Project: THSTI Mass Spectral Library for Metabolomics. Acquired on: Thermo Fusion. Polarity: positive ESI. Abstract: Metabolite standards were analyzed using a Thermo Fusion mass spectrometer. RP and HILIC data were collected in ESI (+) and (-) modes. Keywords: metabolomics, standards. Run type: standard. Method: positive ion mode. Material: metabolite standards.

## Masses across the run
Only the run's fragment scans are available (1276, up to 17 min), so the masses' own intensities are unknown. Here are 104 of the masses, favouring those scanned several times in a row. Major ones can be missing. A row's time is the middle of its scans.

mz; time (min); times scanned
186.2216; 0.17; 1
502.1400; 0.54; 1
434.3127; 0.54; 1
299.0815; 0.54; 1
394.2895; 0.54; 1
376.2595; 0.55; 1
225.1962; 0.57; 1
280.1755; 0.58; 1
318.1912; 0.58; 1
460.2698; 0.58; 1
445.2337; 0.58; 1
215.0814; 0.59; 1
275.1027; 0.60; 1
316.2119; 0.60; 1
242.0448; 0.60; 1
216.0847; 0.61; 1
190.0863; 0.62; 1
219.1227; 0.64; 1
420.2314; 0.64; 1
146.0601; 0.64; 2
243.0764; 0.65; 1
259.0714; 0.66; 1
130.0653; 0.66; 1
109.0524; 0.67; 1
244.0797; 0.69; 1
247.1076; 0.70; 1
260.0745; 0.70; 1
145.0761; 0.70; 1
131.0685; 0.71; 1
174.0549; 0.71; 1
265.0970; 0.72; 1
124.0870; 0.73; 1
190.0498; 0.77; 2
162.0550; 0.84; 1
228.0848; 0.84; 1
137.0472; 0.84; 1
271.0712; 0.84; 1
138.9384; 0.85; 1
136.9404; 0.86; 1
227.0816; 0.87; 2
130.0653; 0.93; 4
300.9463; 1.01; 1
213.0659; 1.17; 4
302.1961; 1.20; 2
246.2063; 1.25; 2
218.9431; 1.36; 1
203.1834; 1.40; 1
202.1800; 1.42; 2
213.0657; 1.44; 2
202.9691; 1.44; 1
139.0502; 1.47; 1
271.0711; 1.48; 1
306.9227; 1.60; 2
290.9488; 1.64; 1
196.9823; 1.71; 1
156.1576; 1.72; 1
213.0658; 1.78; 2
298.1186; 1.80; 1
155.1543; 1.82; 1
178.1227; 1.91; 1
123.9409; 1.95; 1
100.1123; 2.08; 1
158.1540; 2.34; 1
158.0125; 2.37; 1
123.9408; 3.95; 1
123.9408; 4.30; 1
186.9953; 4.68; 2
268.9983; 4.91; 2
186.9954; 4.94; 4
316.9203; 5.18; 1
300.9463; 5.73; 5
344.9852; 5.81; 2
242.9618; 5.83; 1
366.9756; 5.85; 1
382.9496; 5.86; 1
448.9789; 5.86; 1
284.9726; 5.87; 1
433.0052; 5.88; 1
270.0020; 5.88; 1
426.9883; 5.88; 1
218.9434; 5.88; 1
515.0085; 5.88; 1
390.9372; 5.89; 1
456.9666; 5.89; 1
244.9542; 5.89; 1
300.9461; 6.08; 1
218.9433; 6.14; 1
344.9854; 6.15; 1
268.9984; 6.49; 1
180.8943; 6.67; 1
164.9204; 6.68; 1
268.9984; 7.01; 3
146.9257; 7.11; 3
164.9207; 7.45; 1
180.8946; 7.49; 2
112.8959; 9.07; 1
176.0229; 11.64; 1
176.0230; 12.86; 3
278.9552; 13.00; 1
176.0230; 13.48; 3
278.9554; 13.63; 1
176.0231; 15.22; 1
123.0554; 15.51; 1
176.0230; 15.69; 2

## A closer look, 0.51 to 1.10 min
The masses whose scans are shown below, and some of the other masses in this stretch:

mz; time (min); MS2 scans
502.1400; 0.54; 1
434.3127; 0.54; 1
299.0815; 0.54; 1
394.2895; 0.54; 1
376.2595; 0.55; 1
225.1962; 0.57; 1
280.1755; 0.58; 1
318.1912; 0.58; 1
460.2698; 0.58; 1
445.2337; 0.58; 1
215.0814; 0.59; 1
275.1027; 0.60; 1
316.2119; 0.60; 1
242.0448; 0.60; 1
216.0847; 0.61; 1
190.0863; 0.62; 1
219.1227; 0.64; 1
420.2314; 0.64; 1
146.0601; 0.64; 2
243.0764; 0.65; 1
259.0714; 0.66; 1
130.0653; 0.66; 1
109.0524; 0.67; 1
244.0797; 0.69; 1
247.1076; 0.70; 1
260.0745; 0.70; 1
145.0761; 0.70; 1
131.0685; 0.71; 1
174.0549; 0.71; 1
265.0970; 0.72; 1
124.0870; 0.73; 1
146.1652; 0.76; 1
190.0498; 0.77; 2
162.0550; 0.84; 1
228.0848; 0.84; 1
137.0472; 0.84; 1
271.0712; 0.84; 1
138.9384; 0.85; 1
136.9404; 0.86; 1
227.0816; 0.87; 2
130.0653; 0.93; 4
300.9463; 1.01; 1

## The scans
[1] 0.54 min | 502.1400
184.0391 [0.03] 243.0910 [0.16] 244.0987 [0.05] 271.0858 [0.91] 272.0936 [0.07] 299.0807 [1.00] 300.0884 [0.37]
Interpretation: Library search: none. Tentative formulas, best first: C30H20N3O5+ 0.38.

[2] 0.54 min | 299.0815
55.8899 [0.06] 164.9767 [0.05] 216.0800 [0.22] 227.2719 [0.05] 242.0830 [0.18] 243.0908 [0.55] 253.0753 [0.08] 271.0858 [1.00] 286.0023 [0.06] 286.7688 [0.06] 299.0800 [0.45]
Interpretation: Best ion formula, uncertain: C19H11N2O2+.
Assigned peaks: m/z 216.0800 C16H10N+; m/z 242.0830 C17H10N2+•; m/z 243.0908 C17H11N2+; m/z 271.0858 C18H11N2O+; m/z 299.0800 C19H11N2O2+ precursor

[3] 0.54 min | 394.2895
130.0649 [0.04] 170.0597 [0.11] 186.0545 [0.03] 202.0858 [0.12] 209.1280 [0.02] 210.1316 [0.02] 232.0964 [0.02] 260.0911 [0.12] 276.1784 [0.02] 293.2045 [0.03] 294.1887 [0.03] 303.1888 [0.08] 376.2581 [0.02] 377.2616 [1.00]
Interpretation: Best ion formula, uncertain: C21H37N4O3+. The selected precursor is its M+1 isotope peak.

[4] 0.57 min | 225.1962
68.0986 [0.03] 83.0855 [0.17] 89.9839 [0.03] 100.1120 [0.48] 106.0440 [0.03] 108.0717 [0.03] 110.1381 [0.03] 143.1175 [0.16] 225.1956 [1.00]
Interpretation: Best structure, with high confidence: Dicyclohexylurea, O=C(NC1CCCCC1)NC1CCCCC1 (C13H24N2O, [M+H]+).
Chance of each structure for C13H24N2O [M+H]+: Dicyclohexylurea, O=C(NC1CCCCC1)NC1CCCCC1, p=0.96; something else, p=0.04
Assigned peaks: m/z 83.0855 C6H11+ (*C1CCCCC1); m/z 100.1120 C6H14N+ (*NC1CCCCC1); m/z 143.1175 C7H15N2O+ (*NC(=O)NC1CCCCC1); m/z 225.1956 C13H25N2O+ precursor

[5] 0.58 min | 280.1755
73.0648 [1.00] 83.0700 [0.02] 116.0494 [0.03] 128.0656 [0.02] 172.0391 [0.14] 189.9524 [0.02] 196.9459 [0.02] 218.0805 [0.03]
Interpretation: Composition C12H26NO6+; not identified further.
Assigned peaks: m/z 73.0648 C4H9O+

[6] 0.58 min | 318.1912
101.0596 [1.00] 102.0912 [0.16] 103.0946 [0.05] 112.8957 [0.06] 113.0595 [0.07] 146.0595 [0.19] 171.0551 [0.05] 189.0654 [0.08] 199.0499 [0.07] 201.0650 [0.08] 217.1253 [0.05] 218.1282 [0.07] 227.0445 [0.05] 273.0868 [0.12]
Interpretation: C15H28NO6+; most likely C15H27NO6 as [M+H]+. No structure assigned.
Assigned peaks: m/z 101.0596 C5H9O2+; m/z 102.0912 C5H12NO+; m/z 113.0595 C6H9O2+; m/z 146.0595 C9H8NO+

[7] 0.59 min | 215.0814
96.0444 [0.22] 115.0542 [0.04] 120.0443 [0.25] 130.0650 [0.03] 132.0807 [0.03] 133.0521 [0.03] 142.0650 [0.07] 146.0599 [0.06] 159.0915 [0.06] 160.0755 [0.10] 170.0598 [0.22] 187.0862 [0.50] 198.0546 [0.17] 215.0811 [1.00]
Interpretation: C12H11N2O2+; most likely C12H10N2O2 as [M+H]+. No structure assigned.
Chance of each structure for C12H10N2O2 [M+H]+: 2-amino-4,4a-dihydrophenoxazin-3-one, NC1=CC2=Nc3ccccc3OC2CC1=O, p=0.19; 3-amino-1,10-dihydrophenoxazin-2-one, NC1=CC2=C(CC1=O)Nc1ccccc1O2, p=0.12; 3-amino-10H-phenoxazin-1-ol, Nc1cc(O)c2c(c1)Oc1ccccc1N2, p=0.06; O=C1CCC(=Cc2nc3ccccc3o2)N1 (in silico), p=0.05; something else, p=0.58
Assigned peaks: m/z 96.0444 C5H6NO+; m/z 115.0542 C9H7+; m/z 120.0443 C7H6NO+; m/z 130.0650 C9H8N+; m/z 132.0807 C9H10N+; m/z 142.0650 C10H8N+; m/z 146.0599 C9H8NO+; m/z 159.0915 C10H11N2+; m/z 160.0755 C10H10NO+; m/z 170.0598 C11H8NO+; m/z 187.0862 C11H11N2O+; m/z 198.0546 C12H8NO2+; m/z 215.0811 C12H11N2O2+ precursor

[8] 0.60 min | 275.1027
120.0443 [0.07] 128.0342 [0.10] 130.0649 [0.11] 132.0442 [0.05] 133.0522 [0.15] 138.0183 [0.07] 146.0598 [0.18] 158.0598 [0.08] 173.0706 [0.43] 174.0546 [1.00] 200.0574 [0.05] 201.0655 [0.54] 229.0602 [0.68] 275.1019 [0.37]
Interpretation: C14H15N2O4+; most likely C14H14N2O4 as [M+H]+. No structure assigned.
Assigned peaks: m/z 120.0443 C7H6NO+; m/z 128.0342 C5H6NO3+; m/z 130.0649 C9H8N+; m/z 132.0442 C8H6NO+; m/z 133.0522 C8H7NO+•; m/z 138.0183 C6H4NO3+; m/z 146.0598 C9H8NO+; m/z 158.0598 C10H8NO+; m/z 173.0706 C10H9N2O+; m/z 174.0546 C10H8NO2+; m/z 201.0655 C11H9N2O2+; m/z 229.0602 C12H9N2O3+; m/z 275.1019 C14H15N2O4+ precursor

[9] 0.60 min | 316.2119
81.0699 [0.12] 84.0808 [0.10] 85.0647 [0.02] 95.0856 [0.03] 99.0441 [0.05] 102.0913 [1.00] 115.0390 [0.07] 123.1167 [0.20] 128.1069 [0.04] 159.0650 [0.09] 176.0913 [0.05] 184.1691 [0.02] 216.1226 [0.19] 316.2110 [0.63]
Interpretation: C16H30NO5+; most likely C16H29NO5 as [M+H]+. No structure assigned.
Chance of each structure for C16H29NO5 [M+H]+: COC(=O)CCC(=O)OCCN1C(C)(C)CC(O)CC1(C)C, p=0.11; CC1(C)CC(OC(=O)CCCC(=O)O)CC(C)(C)N1CCO (in silico), p=0.03; COC(=O)CCC(=O)OC1CC(C)(C)N(CCO)C(C)(C)C1 (in silico), p=0.03; something else, p=0.83
Assigned peaks: m/z 81.0699 C6H9+; m/z 84.0808 C5H10N+; m/z 99.0441 C5H7O2+; m/z 102.0913 C5H12NO+; m/z 115.0390 C5H7O3+; m/z 123.1167 C9H15+; m/z 159.0650 C7H11O4+; m/z 176.0913 C7H14NO4+; m/z 216.1226 C10H18NO4+; m/z 316.2110 C16H30NO5+ precursor

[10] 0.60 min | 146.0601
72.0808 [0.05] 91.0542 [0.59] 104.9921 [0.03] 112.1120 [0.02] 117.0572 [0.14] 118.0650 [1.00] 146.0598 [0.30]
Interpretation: Composition C9H8NO+; not identified further.
Assigned peaks: m/z 91.0542 C7H7+; m/z 117.0572 C8H7N+•; m/z 118.0650 C8H8N+; m/z 146.0598 C9H8NO+ precursor

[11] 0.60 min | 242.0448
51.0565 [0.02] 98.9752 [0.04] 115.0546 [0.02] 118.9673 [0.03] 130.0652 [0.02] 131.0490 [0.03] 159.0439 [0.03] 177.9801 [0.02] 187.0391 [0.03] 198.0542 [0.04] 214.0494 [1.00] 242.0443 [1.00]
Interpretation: Best ion formula, uncertain: C13H8NO4+.
Assigned peaks: m/z 214.0494 C12H8NO3+; m/z 242.0443 C13H8NO4+ precursor

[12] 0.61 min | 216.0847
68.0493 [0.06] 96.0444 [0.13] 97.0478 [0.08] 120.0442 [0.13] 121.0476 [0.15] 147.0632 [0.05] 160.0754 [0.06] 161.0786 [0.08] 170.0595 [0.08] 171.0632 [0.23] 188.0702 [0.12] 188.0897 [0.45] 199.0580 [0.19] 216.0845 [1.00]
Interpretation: Composition C12H11N2O2+; not identified further. The selected precursor is its M+1 isotope peak.

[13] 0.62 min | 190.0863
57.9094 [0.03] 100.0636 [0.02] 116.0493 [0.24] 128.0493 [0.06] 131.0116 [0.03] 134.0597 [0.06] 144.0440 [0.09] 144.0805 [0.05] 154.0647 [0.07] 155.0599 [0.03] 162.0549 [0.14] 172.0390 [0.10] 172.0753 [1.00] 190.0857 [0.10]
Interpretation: C11H12NO2+; most likely C11H11NO2 as [M+H]+. No structure assigned.
Assigned peaks: m/z 116.0493 C8H6N+; m/z 128.0493 C9H6N+; m/z 134.0597 C8H8NO+; m/z 144.0440 C9H6NO+; m/z 144.0805 C10H10N+; m/z 154.0647 C11H8N+; m/z 162.0549 C9H8NO2+; m/z 172.0753 C11H10NO+; m/z 190.0857 C11H12NO2+ precursor

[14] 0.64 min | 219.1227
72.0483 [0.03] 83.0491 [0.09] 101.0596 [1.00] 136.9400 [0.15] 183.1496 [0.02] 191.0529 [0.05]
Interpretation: C10H19O5+; most likely C10H18O5 as [M+H]+. No structure assigned.
Assigned peaks: m/z 83.0491 C5H7O+; m/z 101.0596 C5H9O2+

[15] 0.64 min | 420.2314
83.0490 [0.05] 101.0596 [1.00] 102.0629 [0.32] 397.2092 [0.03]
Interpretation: Best ion formula, uncertain: C22H34N3O3S+.
Assigned peaks: m/z 83.0490 C5H7O+; m/z 101.0596 C5H9O2+

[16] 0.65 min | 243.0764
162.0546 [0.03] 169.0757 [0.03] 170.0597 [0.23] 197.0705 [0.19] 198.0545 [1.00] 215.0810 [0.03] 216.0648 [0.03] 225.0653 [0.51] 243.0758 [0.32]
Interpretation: Tentatively CC1=C(C#N)C2(O)C(=O)c3ccccc3C2(O)N1 (C13H10N2O3, [M+H]+).
Chance of each structure for C13H10N2O3 [M+H]+: CC1=C(C#N)C2(O)C(=O)c3ccccc3C2(O)N1, p=0.64; 5,6-dihydroxy-3-(1H-pyrrol-2-ylmethylidene)-1H-indol-2-one, O=C1Nc2cc(O)c(O)cc2C1=Cc1ccc[nH]1, p=0.07; 2-amino-9-(hydroxymethyl)phenoxazin-3-one, Nc1cc2nc3c(CO)cccc3oc-2cc1=O, p=0.03; Cc1cc2c(c(=O)[nH]1)C(=O)OC2=Cc1ccc[nH]1, p=0.03; something else, p=0.23
Assigned peaks: m/z 170.0597 C11H8NO+; m/z 197.0705 C12H9N2O+; m/z 198.0545 C12H8NO2+; m/z 225.0653 C13H9N2O2+; m/z 243.0758 C13H11N2O3+ precursor

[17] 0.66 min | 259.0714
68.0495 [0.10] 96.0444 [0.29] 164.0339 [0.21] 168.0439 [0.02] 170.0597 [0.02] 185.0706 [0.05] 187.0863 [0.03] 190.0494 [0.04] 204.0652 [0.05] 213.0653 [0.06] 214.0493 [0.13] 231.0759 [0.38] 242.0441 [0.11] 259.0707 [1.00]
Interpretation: C13H11N2O4+; most likely C13H10N2O4 as [M+H]+. No structure assigned.
Assigned peaks: m/z 68.0495 C4H6N+; m/z 96.0444 C5H6NO+; m/z 164.0339 C8H6NO3+; m/z 168.0439 C11H6NO+; m/z 170.0597 C11H8NO+; m/z 185.0706 C11H9N2O+; m/z 187.0863 C11H11N2O+; m/z 190.0494 C10H8NO3+; m/z 204.0652 C11H10NO3+; m/z 213.0653 C12H9N2O2+; m/z 214.0493 C12H8NO3+; m/z 231.0759 C12H11N2O3+; m/z 242.0441 C13H8NO4+; m/z 259.0707 C13H11N2O4+ precursor

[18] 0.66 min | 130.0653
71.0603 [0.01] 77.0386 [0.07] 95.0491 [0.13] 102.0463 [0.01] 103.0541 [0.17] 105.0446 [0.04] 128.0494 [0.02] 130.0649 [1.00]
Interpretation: Neutral formula C9H7N ([M+H]+); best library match Quinoline, SMILES c1ccc2ncccc2c1. The spectrum does not separate it from Isoquinoline (c1ccc2cnccc2c1).
Assigned peaks: m/z 77.0386 C6H5+; m/z 103.0541 C8H7+; m/z 130.0649 C9H8N+ precursor

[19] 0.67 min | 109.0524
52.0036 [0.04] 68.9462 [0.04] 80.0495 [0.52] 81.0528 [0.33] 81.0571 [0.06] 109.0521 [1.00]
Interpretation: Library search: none. No formula scored well. Precursor loses CO to 81.0571. Fragments with one fitting formula: 80.0495 C5H6N+.

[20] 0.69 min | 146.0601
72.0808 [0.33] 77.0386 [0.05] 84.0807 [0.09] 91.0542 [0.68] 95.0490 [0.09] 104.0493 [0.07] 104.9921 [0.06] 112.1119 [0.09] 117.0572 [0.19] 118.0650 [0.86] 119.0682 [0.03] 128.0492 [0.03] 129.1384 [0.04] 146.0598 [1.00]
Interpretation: Composition C9H8NO+; not identified further. Possibly formed in the source.
Assigned peaks: m/z 77.0386 C6H5+; m/z 91.0542 C7H7+; m/z 104.0493 C7H6N+; m/z 117.0572 C8H7N+•; m/z 118.0650 C8H8N+; m/z 146.0598 C9H8NO+ precursor

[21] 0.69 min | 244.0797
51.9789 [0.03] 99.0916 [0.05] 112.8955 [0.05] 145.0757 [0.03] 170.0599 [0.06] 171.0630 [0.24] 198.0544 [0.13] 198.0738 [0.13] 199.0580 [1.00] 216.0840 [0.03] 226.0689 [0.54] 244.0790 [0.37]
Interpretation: Best ion formula, uncertain: C13H11N2O3+. The selected precursor is its M+1 isotope peak.

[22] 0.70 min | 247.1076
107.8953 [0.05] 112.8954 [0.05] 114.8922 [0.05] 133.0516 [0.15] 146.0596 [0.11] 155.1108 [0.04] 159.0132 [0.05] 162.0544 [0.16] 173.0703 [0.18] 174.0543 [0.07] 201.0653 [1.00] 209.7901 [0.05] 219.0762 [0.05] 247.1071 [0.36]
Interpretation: C13H15N2O3+; most likely C13H14N2O3 as [M+H]+. No structure assigned.
Assigned peaks: m/z 133.0516 C8H7NO+•; m/z 146.0596 C9H8NO+; m/z 162.0544 C9H8NO2+; m/z 173.0703 C10H9N2O+; m/z 174.0543 C10H8NO2+; m/z 201.0653 C11H9N2O2+; m/z 219.0762 C11H11N2O3+; m/z 247.1071 C13H15N2O3+ precursor

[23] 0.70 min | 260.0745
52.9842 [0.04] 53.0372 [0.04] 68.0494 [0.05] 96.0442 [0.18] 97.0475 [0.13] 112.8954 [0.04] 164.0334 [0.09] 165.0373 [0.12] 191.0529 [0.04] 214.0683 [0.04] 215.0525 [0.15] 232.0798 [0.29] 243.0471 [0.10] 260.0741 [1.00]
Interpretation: Best ion formula, uncertain: C13H11N2O4+. The selected precursor is its M+1 isotope peak.

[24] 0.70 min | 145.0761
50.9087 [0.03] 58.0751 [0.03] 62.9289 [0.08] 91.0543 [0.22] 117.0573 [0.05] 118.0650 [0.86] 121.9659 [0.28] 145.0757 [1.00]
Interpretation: C9H9N2+; most likely C9H8N2 as [M+H]+. No structure assigned.
Chance of each structure for C9H8N2 [M+H]+: 3-Aminoquinoline, Nc1cnc2ccccc2c1, p=0.47; 5-aminoisoquinoline, Nc1cccc2cnccc12, p=0.06; something else, p=0.47
Assigned peaks: m/z 91.0543 C7H7+; m/z 118.0650 C8H8N+; m/z 145.0757 C9H9N2+ precursor

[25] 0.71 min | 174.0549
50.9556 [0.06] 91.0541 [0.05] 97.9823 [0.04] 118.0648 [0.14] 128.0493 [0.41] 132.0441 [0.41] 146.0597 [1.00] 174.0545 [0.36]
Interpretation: Composition C10H8NO2+; not identified further. Likely class: Indoles and derivatives.
Assigned peaks: m/z 91.0541 C7H7+; m/z 118.0648 C8H8N+; m/z 128.0493 C9H6N+; m/z 132.0441 C8H6NO+; m/z 146.0597 C9H8NO+; m/z 174.0545 C10H8NO2+ precursor

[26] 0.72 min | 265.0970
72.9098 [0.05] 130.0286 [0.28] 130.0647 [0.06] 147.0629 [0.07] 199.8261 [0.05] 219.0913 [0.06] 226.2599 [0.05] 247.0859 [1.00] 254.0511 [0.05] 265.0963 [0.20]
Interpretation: C16H13N2O2+; most likely C16H12N2O2 as [M+H]+. No structure assigned.
Chance of each structure for C16H12N2O2 [M+H]+: Perlolyrine, OCc1ccc(-c2nccc3c2[nH]c2ccccc23)o1, p=0.38; something else, p=0.62
Assigned peaks: m/z 130.0647 C9H8N+; m/z 219.0913 C15H11N2+; m/z 247.0859 C16H11N2O+; m/z 265.0963 C16H13N2O2+ precursor

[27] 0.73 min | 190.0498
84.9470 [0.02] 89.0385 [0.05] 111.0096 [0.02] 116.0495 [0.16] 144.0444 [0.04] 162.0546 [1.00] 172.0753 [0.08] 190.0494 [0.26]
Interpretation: Likely Kynurenic acid, O=C(O)c1cc(=O)c2ccccc2[nH]1 (C10H7NO3, [M+H]+).
Chance of each structure for C10H7NO3 [M+H]+: Kynurenic acid, O=C(O)c1cc(=O)c2ccccc2[nH]1, p=0.80; 8-hydroxy-2-quinolinecarboxylic acid, O=C(O)c1ccc2cccc(O)c2n1, p=0.03; something else, p=0.17
Assigned peaks: m/z 89.0385 C7H5+; m/z 116.0495 C8H6N+; m/z 144.0444 C9H6NO+; m/z 162.0546 C9H8NO2+; m/z 190.0494 C10H8NO3+ precursor

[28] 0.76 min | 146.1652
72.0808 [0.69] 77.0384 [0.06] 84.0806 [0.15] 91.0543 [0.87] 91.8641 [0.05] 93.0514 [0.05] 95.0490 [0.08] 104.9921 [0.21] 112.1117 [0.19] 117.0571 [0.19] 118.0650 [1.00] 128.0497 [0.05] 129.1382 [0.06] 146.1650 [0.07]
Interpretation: Composition C7H20N3+; not identified further. This scan alone may not settle the call. Much of the strong signal is not assigned to this ion.

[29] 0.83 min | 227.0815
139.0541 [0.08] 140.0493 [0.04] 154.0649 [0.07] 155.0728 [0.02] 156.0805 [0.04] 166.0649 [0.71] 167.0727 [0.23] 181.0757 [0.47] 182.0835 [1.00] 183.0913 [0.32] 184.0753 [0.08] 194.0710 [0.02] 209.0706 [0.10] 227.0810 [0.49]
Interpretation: C13H11N2O2+; most likely C13H10N2O2 as [M+H]+. No structure assigned.
Chance of each structure for C13H10N2O2 [M+H]+: 3,6-dihydroazepino[4,5-b]indole-9-carboxylic acid, O=C(O)c1ccc2[nH]c3c(c2c1)C=CNC=C3, p=0.14; Nc1ccc2[nH]c3ccc(C(=O)O)cc3c2c1 (in silico), p=0.07; 7-amino-9H-carbazole-2-carboxylic acid, Nc1ccc2c(c1)[nH]c1cc(C(=O)O)ccc12, p=0.06; 1-amino-9H-carbazole-3-carboxylic acid, Nc1cc(C(=O)O)cc2c1[nH]c1ccccc12, p=0.05; something else, p=0.68
Assigned peaks: m/z 139.0541 C11H7+; m/z 154.0649 C11H8N+; m/z 166.0649 C12H8N+; m/z 167.0727 C12H9N+•; m/z 181.0757 C12H9N2+; m/z 182.0835 C12H10N2+•; m/z 183.0913 C12H11N2+; m/z 184.0753 C12H10NO+; m/z 209.0706 C13H9N2O+; m/z 227.0810 C13H11N2O2+ precursor

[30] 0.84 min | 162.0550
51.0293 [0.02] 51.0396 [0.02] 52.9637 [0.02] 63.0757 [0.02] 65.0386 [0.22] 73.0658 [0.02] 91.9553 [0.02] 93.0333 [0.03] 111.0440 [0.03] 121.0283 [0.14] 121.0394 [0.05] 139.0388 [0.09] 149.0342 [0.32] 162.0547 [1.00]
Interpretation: Composition C9H8NO2+; not identified further.

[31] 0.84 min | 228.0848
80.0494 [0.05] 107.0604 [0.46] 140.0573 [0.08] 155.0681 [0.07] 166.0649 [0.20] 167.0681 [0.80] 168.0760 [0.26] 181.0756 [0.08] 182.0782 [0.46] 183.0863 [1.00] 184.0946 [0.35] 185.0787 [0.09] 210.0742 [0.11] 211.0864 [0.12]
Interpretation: Composition C13H11N2O2+; not identified further. The selected precursor is its M+1 isotope peak.

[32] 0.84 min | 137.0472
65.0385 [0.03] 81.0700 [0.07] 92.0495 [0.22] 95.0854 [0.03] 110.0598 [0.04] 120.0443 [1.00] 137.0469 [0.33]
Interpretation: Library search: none. No formula scored well. Fragments with one fitting formula: 92.0495 C6H6N+.

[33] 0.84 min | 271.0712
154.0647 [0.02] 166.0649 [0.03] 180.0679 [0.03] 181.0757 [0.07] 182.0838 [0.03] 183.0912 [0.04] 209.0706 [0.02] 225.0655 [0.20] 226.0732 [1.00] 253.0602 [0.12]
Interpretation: C14H11N2O4+; most likely C14H10N2O4 as [M+H]+. No structure assigned.
Assigned peaks: m/z 181.0757 C12H9N2+; m/z 225.0655 C13H9N2O2+; m/z 226.0732 C13H10N2O2+•; m/z 253.0602 C14H9N2O3+

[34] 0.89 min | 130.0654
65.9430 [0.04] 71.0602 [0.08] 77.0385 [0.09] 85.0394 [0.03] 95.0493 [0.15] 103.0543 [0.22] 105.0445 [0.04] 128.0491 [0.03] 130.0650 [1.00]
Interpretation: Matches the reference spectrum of Quinoline. Formula C9H7N, ion [M+H]+, structure c1ccc2ncccc2c1. Could also be Isoquinoline (c1ccc2cnccc2c1). Compound class: Organoheterocyclic compounds > Quinolines and derivatives.
Assigned peaks: m/z 77.0385 C6H5+; m/z 103.0543 C8H7+; m/z 130.0650 C9H8N+ precursor

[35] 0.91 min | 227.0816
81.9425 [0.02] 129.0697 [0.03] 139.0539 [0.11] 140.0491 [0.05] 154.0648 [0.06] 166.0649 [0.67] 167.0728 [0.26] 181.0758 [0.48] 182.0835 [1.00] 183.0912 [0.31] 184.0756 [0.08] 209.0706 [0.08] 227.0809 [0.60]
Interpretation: C13H11N2O2+; most likely C13H10N2O2 as [M+H]+. No structure assigned. Likely class: Indoles and derivatives.
Chance of each structure for C13H10N2O2 [M+H]+: 3,6-dihydroazepino[4,5-b]indole-9-carboxylic acid, O=C(O)c1ccc2[nH]c3c(c2c1)C=CNC=C3, p=0.14; Nc1ccc2[nH]c3ccc(C(=O)O)cc3c2c1 (in silico), p=0.07; 7-amino-9H-carbazole-2-carboxylic acid, Nc1ccc2c(c1)[nH]c1cc(C(=O)O)ccc12, p=0.06; 1-amino-9H-carbazole-3-carboxylic acid, Nc1cc(C(=O)O)cc2c1[nH]c1ccccc12, p=0.05; something else, p=0.68
Assigned peaks: m/z 139.0539 C11H7+; m/z 140.0491 C10H6N+; m/z 154.0648 C11H8N+; m/z 166.0649 C12H8N+; m/z 167.0728 C12H9N+•; m/z 181.0758 C12H9N2+; m/z 182.0835 C12H10N2+•; m/z 183.0912 C12H11N2+; m/z 184.0756 C12H10NO+; m/z 209.0706 C13H9N2O+; m/z 227.0809 C13H11N2O2+ precursor

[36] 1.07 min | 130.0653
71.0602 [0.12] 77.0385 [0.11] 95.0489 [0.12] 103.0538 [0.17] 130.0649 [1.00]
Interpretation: Composition C9H8N+; not identified further.
Assigned peaks: m/z 77.0385 C6H5+; m/z 103.0538 C8H7+; m/z 130.0649 C9H8N+ precursor

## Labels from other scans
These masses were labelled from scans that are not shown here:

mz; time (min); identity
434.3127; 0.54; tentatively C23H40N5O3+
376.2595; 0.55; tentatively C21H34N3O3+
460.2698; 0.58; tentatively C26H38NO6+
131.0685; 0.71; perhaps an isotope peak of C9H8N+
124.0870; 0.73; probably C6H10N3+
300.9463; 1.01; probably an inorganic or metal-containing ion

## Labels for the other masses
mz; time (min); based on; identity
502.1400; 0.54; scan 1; unknown
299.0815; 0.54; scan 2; tentatively C19H11N2O2+
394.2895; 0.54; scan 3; perhaps an isotope peak of C21H37N4O3+
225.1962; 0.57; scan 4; Dicyclohexylurea, C13H24N2O [M+H]+, usually a lab contaminant
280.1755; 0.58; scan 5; C12H26NO6+
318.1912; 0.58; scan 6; probably C15H27NO6 [M+H]+
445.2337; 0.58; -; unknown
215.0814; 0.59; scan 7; probably C12H10N2O2 [M+H]+
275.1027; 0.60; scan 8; probably C14H14N2O4 [M+H]+
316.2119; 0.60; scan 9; probably C16H29NO5 [M+H]+
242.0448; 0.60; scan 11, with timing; probably [M+H-NH3]+ of the molecule that gives 259.0714 (C13H10N2O4)
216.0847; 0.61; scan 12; perhaps an isotope peak of C12H11N2O2+
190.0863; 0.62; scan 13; probably C11H11NO2 [M+H]+
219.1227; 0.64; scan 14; probably C10H18O5 [M+H]+
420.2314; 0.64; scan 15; tentatively C22H34N3O3S+
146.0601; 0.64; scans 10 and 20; C9H8NO+
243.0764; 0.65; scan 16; tentatively CC1=C(C#N)C2(O)C(=O)c3ccccc3C2(O)N1, C13H10N2O3 [M+H]+
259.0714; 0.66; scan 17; probably C13H10N2O4 [M+H]+
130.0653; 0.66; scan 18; putatively Quinoline or an isomer, C9H7N [M+H]+
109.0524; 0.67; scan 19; unknown
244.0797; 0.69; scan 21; perhaps an isotope peak of C13H11N2O3+
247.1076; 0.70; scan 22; probably C13H14N2O3 [M+H]+
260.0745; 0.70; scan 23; perhaps an isotope peak of C13H11N2O4+
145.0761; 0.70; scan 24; probably C9H8N2 [M+H]+
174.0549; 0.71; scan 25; C10H8NO2+
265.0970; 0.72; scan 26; probably C16H12N2O2 [M+H]+
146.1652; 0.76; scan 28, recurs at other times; probably C7H20N3+ (the spectrum may be mixed) (perhaps background, or a peak's tail)
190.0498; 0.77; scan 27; likely Kynurenic acid, C10H7NO3 [M+H]+
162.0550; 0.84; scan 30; probably C9H8NO2+
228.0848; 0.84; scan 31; perhaps an isotope peak of C13H11N2O2+
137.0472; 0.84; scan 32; unknown
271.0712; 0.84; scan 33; probably C14H10N2O4 [M+H]+
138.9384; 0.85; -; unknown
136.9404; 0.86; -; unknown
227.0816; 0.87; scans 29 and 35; probably C13H10N2O2 [M+H]+
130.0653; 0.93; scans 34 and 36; putatively Quinoline or an isomer, C9H7N [M+H]+

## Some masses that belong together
- At 0.66 min, 2 masses probably come from one molecule, C13H10N2O4: 259.0714 [M+H]+ and 242.0448 [M+H-NH3]+.